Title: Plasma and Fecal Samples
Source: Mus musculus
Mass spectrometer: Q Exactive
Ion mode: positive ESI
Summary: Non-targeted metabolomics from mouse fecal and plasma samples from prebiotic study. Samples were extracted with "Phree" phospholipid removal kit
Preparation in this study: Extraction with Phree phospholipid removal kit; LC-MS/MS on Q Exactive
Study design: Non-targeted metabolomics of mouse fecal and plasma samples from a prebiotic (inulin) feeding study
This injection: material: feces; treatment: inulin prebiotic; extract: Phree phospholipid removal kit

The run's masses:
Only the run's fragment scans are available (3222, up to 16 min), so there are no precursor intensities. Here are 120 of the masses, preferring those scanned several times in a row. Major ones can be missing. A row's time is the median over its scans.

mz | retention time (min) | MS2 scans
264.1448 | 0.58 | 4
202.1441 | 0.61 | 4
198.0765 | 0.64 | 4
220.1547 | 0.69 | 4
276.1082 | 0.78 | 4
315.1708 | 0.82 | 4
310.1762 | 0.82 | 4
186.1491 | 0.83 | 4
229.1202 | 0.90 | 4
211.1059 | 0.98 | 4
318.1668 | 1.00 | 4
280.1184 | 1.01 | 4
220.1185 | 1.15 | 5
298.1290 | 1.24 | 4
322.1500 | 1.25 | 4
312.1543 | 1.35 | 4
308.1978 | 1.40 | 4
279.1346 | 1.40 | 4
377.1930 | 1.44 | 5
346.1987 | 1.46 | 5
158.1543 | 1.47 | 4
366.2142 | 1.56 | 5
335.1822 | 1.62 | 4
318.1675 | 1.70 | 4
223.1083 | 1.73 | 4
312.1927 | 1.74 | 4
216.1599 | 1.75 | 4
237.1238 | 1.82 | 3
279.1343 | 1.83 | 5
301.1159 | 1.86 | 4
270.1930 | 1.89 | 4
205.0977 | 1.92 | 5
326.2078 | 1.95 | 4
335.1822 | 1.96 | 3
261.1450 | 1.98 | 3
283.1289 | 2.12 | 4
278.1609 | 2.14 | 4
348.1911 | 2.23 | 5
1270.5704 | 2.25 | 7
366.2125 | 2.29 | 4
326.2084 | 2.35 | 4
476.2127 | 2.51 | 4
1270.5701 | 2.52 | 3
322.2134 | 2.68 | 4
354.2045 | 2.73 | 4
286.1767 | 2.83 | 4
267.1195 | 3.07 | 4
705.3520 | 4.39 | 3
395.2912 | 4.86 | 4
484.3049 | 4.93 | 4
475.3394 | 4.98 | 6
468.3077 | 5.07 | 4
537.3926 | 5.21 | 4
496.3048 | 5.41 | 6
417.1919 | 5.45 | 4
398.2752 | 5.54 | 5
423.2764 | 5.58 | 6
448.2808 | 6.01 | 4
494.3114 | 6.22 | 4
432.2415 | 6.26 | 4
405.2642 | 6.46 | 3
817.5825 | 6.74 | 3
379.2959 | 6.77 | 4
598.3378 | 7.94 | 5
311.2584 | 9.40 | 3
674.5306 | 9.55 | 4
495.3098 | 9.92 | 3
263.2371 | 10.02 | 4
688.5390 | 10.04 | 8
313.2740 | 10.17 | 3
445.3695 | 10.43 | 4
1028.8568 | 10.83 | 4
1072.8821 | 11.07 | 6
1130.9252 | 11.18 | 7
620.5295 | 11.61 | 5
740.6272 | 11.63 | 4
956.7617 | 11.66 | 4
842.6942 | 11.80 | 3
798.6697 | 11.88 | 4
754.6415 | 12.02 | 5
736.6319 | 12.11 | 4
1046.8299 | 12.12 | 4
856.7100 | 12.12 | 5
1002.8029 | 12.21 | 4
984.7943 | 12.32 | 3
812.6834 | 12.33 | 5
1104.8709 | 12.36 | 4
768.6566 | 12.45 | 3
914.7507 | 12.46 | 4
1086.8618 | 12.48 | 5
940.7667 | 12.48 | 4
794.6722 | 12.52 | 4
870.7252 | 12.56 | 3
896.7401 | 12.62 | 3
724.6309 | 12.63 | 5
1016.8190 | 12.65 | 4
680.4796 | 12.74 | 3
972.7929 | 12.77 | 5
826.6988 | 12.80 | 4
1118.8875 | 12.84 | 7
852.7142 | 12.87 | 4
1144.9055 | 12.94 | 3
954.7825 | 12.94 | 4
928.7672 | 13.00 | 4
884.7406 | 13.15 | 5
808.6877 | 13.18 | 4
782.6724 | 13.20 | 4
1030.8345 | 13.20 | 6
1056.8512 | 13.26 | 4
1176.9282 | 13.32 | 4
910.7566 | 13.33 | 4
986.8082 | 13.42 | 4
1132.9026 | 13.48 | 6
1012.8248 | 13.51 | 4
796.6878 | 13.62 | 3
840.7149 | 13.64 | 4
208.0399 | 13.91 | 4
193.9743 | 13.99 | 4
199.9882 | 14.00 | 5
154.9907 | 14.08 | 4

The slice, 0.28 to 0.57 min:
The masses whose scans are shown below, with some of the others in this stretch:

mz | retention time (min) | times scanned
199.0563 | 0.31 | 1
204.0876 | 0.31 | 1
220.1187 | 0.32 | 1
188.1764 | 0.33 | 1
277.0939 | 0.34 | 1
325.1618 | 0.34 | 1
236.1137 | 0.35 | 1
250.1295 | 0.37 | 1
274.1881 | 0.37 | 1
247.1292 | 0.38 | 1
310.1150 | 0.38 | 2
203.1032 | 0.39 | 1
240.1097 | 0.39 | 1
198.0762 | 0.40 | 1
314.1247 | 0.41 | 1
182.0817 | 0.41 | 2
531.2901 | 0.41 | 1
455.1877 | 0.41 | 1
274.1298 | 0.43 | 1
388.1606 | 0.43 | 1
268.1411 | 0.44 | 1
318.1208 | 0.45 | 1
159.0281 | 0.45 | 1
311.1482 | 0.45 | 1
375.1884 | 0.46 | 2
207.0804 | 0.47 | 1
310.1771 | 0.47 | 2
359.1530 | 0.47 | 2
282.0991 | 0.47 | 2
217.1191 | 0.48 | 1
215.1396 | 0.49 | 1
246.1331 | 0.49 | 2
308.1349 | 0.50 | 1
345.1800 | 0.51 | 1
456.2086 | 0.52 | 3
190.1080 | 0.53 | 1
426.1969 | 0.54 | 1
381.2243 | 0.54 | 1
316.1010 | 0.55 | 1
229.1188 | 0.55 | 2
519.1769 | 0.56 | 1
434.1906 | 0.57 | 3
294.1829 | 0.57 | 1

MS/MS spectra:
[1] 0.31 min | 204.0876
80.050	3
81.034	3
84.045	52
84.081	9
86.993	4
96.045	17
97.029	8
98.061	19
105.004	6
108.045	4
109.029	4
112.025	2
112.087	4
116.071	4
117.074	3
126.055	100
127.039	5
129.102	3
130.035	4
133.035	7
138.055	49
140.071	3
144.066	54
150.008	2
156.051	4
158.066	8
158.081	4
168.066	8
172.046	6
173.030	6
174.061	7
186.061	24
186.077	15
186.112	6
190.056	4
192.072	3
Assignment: Ion formula C8H14NO5+; adduct and structure open. (p = 1.00). Likely class: Organooxygen compounds.
Peak assignments: 84.045 C4H6NO+; 84.081 C5H10N+; 96.045 C5H6NO+; 97.029 C5H5O2+; 98.061 C5H8NO+; 108.045 C6H6NO+; 116.071 C5H10NO2+; 126.055 C6H8NO2+; 127.039 C6H7O3+; 138.055 C7H8NO2+; 144.066 C6H10NO3+; 168.066 C8H10NO3+; 186.077 C8H12NO4+

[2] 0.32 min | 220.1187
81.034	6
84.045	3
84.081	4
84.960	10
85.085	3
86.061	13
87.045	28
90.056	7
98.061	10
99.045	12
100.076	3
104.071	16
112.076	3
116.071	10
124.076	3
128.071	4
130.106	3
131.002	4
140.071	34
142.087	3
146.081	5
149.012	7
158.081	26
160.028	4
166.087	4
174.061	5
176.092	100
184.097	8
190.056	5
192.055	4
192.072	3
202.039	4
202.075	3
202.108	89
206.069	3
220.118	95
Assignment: C9H18NO5+; most likely C9H17NO5 as [M+H]+. No structure assigned. (p = 0.76).
Peak assignments: 81.034 C5H5O+; 84.081 C5H10N+; 86.061 C4H8NO+; 87.045 C4H7O2+; 90.056 C3H8NO2+; 98.061 C5H8NO+; 99.045 C5H7O2+; 104.071 C4H10NO2+; 116.071 C5H10NO2+; 128.071 C6H10NO2+; 140.071 C7H10NO2+; 146.081 C6H12NO3+; 158.081 C7H12NO3+; 176.092 C7H14NO4+; 184.097 C9H14NO3+; 202.108 C9H16NO4+; 220.118 C9H18NO5+ precursor

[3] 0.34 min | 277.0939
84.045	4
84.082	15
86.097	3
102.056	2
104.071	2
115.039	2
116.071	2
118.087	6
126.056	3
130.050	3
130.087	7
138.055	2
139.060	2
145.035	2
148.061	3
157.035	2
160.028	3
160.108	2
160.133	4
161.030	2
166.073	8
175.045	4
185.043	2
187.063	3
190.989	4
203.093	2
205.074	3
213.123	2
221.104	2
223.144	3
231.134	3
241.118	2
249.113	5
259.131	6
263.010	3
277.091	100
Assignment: Mass differences fit HCl to 241.118, C2H2O3 to 203.093. Small ions: 166.073 C6H8N5O+, 138.055 C7H8NO2+, 130.087 C6H12NO2+, 130.050 C5H8NO3+, 126.056 C6H8NO2+, 118.087 C5H12NO2+, 116.071 C5H10NO2+, 115.039 C5H7O3+, 104.071 C4H10NO2+, 102.056 C4H8NO2+, 86.097 C5H12N+, 84.082 C5H10N+, 84.045 C4H6NO+.

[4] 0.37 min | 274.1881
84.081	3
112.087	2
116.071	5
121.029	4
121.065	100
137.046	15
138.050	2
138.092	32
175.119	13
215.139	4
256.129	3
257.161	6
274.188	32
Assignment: C11H24N5O3+; most likely C11H23N5O3 as [M+H]+. No structure assigned. (p = 0.92). Likely class: Carboxylic acids and derivatives.
Peak assignments: 116.071 C5H10NO2+; 121.065 C8H9O+; 137.046 C5H5N4O+; 138.092 C8H12NO+; 175.119 C6H15N4O2+; 257.161 C11H21N4O3+; 274.188 C11H24N5O3+ precursor

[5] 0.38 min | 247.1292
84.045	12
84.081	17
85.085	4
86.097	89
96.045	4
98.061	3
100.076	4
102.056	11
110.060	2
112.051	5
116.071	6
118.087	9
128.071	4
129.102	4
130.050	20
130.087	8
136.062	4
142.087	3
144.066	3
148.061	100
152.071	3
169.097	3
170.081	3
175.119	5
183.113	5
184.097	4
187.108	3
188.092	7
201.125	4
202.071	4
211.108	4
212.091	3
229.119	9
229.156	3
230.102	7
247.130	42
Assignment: C10H19N2O5+; most likely C10H18N2O5 as [M+H]+. No structure assigned. (p = 0.97). Likely class: Carboxylic acids and derivatives.
Peak assignments: 84.045 C4H6NO+; 84.081 C5H10N+; 86.097 C5H12N+; 96.045 C5H6NO+; 100.076 C5H10NO+; 102.056 C4H8NO2+; 116.071 C5H10NO2+; 118.087 C5H12NO2+; 128.071 C6H10NO2+; 130.050 C5H8NO3+; 130.087 C6H12NO2+; 148.061 C5H10NO4+; 183.113 C9H15N2O2+; 188.092 C8H14NO4+; 211.108 C10H15N2O3+; 229.119 C10H17N2O4+; 230.102 C10H16NO5+; 247.130 C10H19N2O5+ precursor

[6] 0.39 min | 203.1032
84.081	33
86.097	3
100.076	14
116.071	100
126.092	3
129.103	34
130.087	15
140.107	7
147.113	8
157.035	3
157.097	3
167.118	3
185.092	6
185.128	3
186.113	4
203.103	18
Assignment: C8H15N2O4+; most likely C8H14N2O4 as [M+H]+. No structure assigned. (p = 0.86). Likely class: Carboxylic acids and derivatives.
Peak assignments: 84.081 C5H10N+; 100.076 C5H10NO+; 116.071 C5H10NO2+; 129.103 C6H13N2O+; 130.087 C6H12NO2+; 147.113 C6H15N2O2+; 185.092 C8H13N2O3+; 203.103 C8H15N2O4+ precursor
Candidates for C8H14N2O4 [M+H]+, with the chance of each: Ser-Pro, NC(CO)C(=O)N1CCCC1C(=O)O: 0.49; other: 0.51

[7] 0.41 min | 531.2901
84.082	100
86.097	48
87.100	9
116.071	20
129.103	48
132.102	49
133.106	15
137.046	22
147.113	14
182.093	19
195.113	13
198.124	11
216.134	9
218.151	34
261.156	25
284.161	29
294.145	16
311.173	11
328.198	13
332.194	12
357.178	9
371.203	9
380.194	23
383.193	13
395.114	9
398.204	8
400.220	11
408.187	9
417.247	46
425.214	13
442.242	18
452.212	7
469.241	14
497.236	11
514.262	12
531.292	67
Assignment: Ion C21H39N8O8+; neutral C21H38N8O8, RDBE 7; structure open.
Peak assignments: 84.082 C5H10N+; 86.097 C5H12N+; 116.071 C5H10NO2+; 129.103 C6H13N2O+; 132.102 C6H14NO2+; 137.046 C5H5N4O+; 147.113 C6H15N2O2+; 182.093 C8H12N3O2+; 195.113 C10H15N2O2+; 198.124 C9H16N3O2+; 218.151 C9H20N3O3+; 261.156 C10H21N4O4+; 294.145 C14H20N3O4+; 311.173 C14H23N4O4+; 332.194 C13H26N5O5+; 357.178 C15H25N4O6+; 371.203 C15H27N6O5+; 380.194 C17H26N5O5+; 383.193 C17H27N4O6+; 398.204 C17H28N5O6+; 400.220 C17H30N5O6+; 408.187 C18H26N5O6+; 417.247 C17H33N6O6+; 425.214 C18H29N6O6+; 442.242 C18H32N7O6+; 469.241 C20H33N6O7+; 514.262 C21H36N7O8+; 531.292 C21H39N8O8+ precursor

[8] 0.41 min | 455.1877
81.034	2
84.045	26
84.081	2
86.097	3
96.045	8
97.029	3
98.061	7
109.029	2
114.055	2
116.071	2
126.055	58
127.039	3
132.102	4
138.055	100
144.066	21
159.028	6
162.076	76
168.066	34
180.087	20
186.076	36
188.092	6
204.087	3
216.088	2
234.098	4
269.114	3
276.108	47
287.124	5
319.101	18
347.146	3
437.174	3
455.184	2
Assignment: (NAG)(MUR)-None, CC(=O)NC1C(OC2C(CO)OC(O)C(N)C2OC(C)C(=O)O)OC(CO)C(O)C1O or a close isomer (C17H30N2O12, [M+H]+). (p = 0.92). Likely class: Organooxygen compounds.
Peak assignments: 84.045 C4H6NO+; 96.045 C5H6NO+; 98.061 C5H8NO+; 126.055 C6H8NO2+; 138.055 C7H8NO2+; 144.066 C6H10NO3+; 162.076 C6H12NO4+; 168.066 C8H10NO3+; 180.087 C6H14NO5+; 186.076 C8H12NO4+; 188.092 C8H14NO4+; 234.098 C9H16NO6+; 276.108 C11H18NO7+; 287.124 C12H19N2O6+; 319.101 C8H19N2O11+; 455.184 C17H31N2O12+ precursor

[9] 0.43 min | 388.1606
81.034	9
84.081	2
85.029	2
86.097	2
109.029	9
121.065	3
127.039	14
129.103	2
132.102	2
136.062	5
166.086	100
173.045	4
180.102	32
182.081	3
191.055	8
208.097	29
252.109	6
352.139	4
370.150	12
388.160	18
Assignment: Ion formula C17H26NO9+; adduct and structure open. (p = 0.97).
Peak assignments: 81.034 C5H5O+; 109.029 C6H5O2+; 127.039 C6H7O3+; 166.086 C9H12NO2+; 180.102 C10H14NO2+; 191.055 C7H11O6+; 208.097 C11H14NO3+; 252.109 C9H18NO7+; 352.139 C17H22NO7+; 370.150 C17H24NO8+; 388.160 C17H26NO9+ precursor

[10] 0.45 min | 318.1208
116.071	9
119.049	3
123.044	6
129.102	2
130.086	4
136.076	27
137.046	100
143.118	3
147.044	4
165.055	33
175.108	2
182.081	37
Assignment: Small ions: 123.044 C7H7O2+, 116.071 C5H10NO2+.

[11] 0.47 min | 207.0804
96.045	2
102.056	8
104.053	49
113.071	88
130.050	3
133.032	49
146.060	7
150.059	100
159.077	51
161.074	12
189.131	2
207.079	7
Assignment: Level 2: Glycyl-dl-methionine | C7H14N2O3S | [M+H]+ | CSCCC(NC(=O)CN)C(=O)O.
Peak assignments: 96.045 C5H6NO+; 102.056 C4H8NO2+; 104.053 C4H10NS+; 113.071 C5H9N2O+; 130.050 C5H8NO3+; 133.032 C5H9O2S+ (piece *C(CCSC)C(=O)O); 150.059 C5H12NO2S+ (piece *NC(CCSC)C(=O)O); 159.077 C6H11N2O3+; 161.074 C6H13N2OS+; 207.079 C7H15N2O3S+ precursor

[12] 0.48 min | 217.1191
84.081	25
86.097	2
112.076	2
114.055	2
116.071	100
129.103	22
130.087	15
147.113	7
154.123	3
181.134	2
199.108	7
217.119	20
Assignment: C9H17N2O4+; most likely C9H16N2O4 as [M+H]+. No structure assigned. (p = 0.96).
Peak assignments: 84.081 C5H10N+; 116.071 C5H10NO2+; 129.103 C6H13N2O+; 130.087 C6H12NO2+; 147.113 C6H15N2O2+; 199.108 C9H15N2O3+; 217.119 C9H17N2O4+ precursor

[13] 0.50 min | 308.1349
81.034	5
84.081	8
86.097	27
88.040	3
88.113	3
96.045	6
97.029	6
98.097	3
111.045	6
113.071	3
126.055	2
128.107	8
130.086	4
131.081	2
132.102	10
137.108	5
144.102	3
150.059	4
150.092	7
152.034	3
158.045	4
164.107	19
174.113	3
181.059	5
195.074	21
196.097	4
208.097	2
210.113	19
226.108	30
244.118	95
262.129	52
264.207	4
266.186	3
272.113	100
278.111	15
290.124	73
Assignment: Level 3: related to the [M+H]+ ion of a known compound, CC(C)CC(NC(C=O)C(O)C(O)C(O)CO)C(=O)O, with +O -H2 (+13.9793 Da). So [M+H]+ of C12H21NO8. Treat the relationship as a lead only.
Peak assignments: 86.097 C5H12N+; 97.029 C5H5O2+; 128.107 C7H14NO+; 132.102 C6H14NO2+; 158.045 C6H8NO4+; 164.107 C10H14NO+; 174.113 C8H16NO3+; 196.097 C10H14NO3+; 208.097 C11H14NO3+; 210.113 C11H16NO3+; 226.108 C11H16NO4+; 244.118 C11H18NO5+; 262.129 C11H20NO6+; 272.113 C12H18NO6+; 290.124 C12H20NO7+

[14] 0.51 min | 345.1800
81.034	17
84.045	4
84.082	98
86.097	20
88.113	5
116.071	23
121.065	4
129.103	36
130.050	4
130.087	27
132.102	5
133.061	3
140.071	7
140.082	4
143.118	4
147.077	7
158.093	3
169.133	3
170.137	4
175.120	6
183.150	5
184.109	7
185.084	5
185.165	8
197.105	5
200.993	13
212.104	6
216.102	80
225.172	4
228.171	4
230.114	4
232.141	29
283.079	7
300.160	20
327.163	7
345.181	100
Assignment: Mass differences fit CH3NO to 300.160. Small ions: 147.077 C5H11N2O3+, 140.071 C7H10NO2+, 130.087 C6H12NO2+, 129.103 C6H13N2O+, 116.071 C5H10NO2+, 86.097 C5H12N+, 84.082 C5H10N+, 81.034 C5H5O+.

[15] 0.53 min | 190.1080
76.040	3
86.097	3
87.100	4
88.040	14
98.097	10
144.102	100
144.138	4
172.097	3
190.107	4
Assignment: Ion formula C8H16NO4+; adduct and structure open. (p = 1.00). Likely class: Carboxylic acids and derivatives.
Peak assignments: 88.040 C3H6NO2+; 98.097 C6H12N+; 144.102 C7H14NO2+; 190.107 C8H16NO4+ precursor

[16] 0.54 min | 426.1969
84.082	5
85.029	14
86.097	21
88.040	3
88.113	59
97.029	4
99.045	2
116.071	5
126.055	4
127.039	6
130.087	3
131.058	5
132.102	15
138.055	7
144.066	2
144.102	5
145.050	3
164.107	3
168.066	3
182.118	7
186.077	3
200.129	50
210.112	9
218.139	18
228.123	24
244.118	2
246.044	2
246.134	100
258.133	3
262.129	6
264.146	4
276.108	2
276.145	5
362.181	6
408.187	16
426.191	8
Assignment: Ion formula C17H32NO11+; adduct and structure open. (p = 0.96).
Peak assignments: 84.082 C5H10N+; 85.029 C4H5O2+; 86.097 C5H12N+; 88.113 C5H14N+; 97.029 C5H5O2+; 116.071 C5H10NO2+; 127.039 C6H7O3+; 132.102 C6H14NO2+; 138.055 C7H8NO2+; 144.102 C7H14NO2+; 182.118 C10H16NO2+; 200.129 C10H18NO3+; 210.112 C11H16NO3+; 218.139 C10H20NO4+; 228.123 C11H18NO4+; 246.134 C11H20NO5+; 262.129 C11H20NO6+; 276.145 C12H22NO6+; 362.181 C16H28NO8+; 408.187 C17H30NO10+

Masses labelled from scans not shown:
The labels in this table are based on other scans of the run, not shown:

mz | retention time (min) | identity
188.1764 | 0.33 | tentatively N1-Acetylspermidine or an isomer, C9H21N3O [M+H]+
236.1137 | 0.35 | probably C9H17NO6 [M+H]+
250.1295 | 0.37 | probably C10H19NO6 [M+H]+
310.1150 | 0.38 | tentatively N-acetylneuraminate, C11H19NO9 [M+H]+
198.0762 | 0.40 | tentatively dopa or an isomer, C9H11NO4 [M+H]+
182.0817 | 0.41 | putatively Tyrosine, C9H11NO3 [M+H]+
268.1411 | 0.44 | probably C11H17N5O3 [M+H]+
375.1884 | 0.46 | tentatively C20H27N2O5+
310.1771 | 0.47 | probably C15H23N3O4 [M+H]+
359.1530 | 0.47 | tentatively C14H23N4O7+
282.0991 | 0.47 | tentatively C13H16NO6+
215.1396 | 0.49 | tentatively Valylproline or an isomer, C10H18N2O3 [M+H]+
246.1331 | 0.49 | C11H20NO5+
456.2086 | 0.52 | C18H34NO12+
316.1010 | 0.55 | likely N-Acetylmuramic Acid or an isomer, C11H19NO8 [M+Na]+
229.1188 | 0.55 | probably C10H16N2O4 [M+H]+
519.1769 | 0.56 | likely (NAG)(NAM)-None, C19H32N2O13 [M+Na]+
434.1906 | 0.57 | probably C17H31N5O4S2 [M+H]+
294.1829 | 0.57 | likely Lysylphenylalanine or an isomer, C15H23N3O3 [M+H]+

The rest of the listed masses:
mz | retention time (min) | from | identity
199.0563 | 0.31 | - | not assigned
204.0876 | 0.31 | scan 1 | C8H14NO5+
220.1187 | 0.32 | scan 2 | probably C9H17NO5 [M+H]+
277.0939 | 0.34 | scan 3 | not assigned
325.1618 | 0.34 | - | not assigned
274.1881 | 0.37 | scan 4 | probably C11H23N5O3 [M+H]+
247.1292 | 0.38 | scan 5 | probably C10H18N2O5 [M+H]+
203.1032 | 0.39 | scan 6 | probably C8H14N2O4 [M+H]+
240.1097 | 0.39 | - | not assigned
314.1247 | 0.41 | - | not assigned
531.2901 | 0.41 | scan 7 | C21H39N8O8+
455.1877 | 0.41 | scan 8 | (NAG)(MUR)-None or an isomer, C17H30N2O12 [M+H]+
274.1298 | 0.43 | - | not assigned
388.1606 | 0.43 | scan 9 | C17H26NO9+
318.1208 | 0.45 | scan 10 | not assigned
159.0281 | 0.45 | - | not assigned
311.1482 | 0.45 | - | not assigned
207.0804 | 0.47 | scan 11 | putatively Glycyl-dl-methionine, C7H14N2O3S [M+H]+
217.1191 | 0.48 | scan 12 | probably C9H16N2O4 [M+H]+
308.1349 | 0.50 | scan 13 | probably C12H21NO8 [M+H]+
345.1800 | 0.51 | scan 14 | not assigned
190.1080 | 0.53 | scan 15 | C8H16NO4+
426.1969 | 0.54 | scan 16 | C17H32NO11+
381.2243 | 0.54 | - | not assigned